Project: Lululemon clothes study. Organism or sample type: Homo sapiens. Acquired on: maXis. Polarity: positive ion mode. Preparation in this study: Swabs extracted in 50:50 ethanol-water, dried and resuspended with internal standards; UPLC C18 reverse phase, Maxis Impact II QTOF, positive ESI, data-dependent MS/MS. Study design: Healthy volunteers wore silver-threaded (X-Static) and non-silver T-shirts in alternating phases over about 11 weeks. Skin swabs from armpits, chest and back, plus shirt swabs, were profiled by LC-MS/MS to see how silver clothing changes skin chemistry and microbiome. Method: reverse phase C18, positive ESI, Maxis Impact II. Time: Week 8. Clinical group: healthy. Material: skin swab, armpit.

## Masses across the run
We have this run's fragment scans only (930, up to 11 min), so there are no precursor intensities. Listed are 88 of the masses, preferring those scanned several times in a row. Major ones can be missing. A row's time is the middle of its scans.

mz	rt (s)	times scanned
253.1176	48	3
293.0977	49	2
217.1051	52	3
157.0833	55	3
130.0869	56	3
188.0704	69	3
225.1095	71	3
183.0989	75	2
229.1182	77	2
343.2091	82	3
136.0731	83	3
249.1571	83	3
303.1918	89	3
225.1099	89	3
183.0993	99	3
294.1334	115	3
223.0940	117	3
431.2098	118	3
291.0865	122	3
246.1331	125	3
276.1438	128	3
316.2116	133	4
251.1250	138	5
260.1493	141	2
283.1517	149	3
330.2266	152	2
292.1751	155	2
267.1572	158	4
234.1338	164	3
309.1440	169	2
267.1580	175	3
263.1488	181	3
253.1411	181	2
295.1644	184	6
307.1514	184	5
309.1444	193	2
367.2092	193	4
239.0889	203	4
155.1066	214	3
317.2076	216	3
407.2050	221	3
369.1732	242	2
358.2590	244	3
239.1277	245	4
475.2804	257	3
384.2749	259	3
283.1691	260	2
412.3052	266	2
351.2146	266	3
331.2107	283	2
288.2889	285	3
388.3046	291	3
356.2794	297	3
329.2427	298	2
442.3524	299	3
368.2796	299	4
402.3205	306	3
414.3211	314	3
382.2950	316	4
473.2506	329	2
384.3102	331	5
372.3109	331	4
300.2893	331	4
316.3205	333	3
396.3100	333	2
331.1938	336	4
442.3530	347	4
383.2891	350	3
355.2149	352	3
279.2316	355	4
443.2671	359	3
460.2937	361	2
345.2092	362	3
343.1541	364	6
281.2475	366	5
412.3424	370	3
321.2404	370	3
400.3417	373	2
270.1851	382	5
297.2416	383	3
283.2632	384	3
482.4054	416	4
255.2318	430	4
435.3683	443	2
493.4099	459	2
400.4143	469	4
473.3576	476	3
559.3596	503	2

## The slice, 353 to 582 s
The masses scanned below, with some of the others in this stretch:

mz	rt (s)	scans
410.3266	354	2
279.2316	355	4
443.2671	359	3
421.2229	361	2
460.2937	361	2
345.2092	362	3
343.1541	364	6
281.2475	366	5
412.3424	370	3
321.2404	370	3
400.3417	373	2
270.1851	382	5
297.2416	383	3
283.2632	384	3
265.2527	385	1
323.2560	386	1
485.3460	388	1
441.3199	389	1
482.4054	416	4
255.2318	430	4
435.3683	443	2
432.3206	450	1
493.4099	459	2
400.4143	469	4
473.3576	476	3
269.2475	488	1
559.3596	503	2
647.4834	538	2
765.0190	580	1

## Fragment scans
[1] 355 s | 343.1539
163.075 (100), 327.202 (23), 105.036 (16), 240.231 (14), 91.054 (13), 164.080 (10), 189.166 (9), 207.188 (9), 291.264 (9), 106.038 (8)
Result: [M+H]+ of C20H22O5; best candidate, uncertain: Di(propylene glycol) dibenzoate, CC(COCC(C)OC(=O)c1ccccc1)OC(=O)c1ccccc1. Confidence 0.52.
Chance of each structure for C20H22O5 [M+H]+:
  0.52 Di(propylene glycol) dibenzoate, CC(COCC(C)OC(=O)c1ccccc1)OC(=O)c1ccccc1
  0.48 not listed
Assigned peaks:
  163.075 = C10H11O2+
  91.054 = C7H7+

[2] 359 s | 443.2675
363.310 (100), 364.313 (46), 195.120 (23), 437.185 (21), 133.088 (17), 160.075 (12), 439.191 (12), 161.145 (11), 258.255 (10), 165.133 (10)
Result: Tentatively CCCCCCCCCCCCOCCOCCOCCOCCOS(=O)(=O)O or a related isomer (C20H42O8S, [M+H]+). This scan alone may not settle the call. Confidence 0.62.
Assigned peaks:
  363.310 = C20H43O5+ (loss of SO3)
  195.120 = C12H19S+
  133.088 = C6H13O3+

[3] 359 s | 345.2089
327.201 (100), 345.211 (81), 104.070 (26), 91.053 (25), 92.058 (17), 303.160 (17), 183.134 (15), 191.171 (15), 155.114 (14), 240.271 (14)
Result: Losses from the precursor: H2O to 327.201, C3H6 to 303.160. Low-mass fragments fit 104.070 C4H10NO2+.

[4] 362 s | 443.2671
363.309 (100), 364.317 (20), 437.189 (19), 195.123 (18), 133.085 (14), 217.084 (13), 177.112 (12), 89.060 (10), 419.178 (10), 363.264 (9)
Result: Tentatively CCCCCCCCCCCCOCCOCCOCCOCCOS(=O)(=O)O or a related isomer (C20H42O8S, [M+H]+). Confidence 0.56.
Assigned peaks:
  363.309 = C20H43O5+ (loss of SO3)
  195.123 = C8H19O5+
  177.112 = C8H17O4+
  133.085 = C6H13O3+
  89.060 = C4H9O2+

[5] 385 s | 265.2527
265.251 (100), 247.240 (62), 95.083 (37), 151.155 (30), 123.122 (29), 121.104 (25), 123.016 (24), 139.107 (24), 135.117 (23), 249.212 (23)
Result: C18H33O+; most likely C18H32O as [M+H]+. No structure assigned.

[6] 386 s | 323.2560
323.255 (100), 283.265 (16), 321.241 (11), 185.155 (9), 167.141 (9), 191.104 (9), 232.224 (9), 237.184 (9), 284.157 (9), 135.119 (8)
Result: Tentative formulas, best first: C20H35O3+ 0.13.

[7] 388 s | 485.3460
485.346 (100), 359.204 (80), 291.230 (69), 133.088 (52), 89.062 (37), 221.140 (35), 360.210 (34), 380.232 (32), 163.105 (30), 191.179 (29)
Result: Low-mass fragments fit 89.062 C4H9O2+.

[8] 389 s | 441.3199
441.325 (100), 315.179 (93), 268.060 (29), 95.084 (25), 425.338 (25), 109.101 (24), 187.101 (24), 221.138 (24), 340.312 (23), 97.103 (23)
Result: Low-mass fragments fit 97.103 C7H13+.

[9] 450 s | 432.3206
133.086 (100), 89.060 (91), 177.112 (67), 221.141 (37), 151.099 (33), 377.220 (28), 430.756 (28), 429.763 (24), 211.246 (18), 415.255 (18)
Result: Low-mass fragments fit 89.060 C4H9O2+.

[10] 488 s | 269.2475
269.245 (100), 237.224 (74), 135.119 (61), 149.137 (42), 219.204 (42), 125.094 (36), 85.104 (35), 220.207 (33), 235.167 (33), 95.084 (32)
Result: C17H33O2+; most likely C17H32O2 as [M+H]+. No structure assigned. Much of the strong signal is not assigned to this ion.

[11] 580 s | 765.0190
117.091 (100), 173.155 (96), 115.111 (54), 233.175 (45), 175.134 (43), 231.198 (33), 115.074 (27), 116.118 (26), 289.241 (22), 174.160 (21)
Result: Low-mass fragments fit 116.118 C5H14N3+.

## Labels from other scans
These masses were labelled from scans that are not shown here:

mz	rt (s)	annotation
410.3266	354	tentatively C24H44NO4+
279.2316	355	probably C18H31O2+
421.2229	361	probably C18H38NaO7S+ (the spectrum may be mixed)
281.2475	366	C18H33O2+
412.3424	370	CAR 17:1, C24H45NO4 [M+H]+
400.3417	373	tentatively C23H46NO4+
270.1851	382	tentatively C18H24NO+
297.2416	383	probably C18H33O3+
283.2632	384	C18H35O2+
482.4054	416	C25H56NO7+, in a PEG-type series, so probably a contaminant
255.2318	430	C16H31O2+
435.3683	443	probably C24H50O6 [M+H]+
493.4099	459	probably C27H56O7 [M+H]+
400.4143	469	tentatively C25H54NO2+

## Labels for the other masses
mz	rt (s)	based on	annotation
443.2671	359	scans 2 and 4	tentatively CCCCCCCCCCCCOCCOCCOCCOCCOS(=O)(=O)O or an isomer, C20H42O8S [M+H]+, usually a lab contaminant
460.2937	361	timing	probably [M+NH4]+ of the molecule that gives 443.2671 (tentatively CCCCCCCCCCCCOCCOCCOCCOCCOS(=O)(=O)O or an isomer), usually a lab contaminant
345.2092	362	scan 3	no label
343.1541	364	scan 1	tentatively Di(propylene glycol) dibenzoate, C20H22O5 [M+H]+, usually a lab contaminant
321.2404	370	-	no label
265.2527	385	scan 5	probably C18H32O [M+H]+
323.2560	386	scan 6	no label
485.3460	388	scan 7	no label
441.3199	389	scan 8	no label
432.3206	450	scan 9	no label
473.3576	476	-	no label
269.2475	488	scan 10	probably C17H32O2 [M+H]+ (the spectrum may be mixed)
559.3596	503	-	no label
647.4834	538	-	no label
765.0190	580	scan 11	no label

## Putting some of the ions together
- At 359 s, 2 masses probably come from one molecule, tentatively CCCCCCCCCCCCOCCOCCOCCOCCOS(=O)(=O)O or an isomer (C20H42O8S), usually a lab contaminant: 443.2671 [M+H]+ and 460.2937 [M+NH4]+.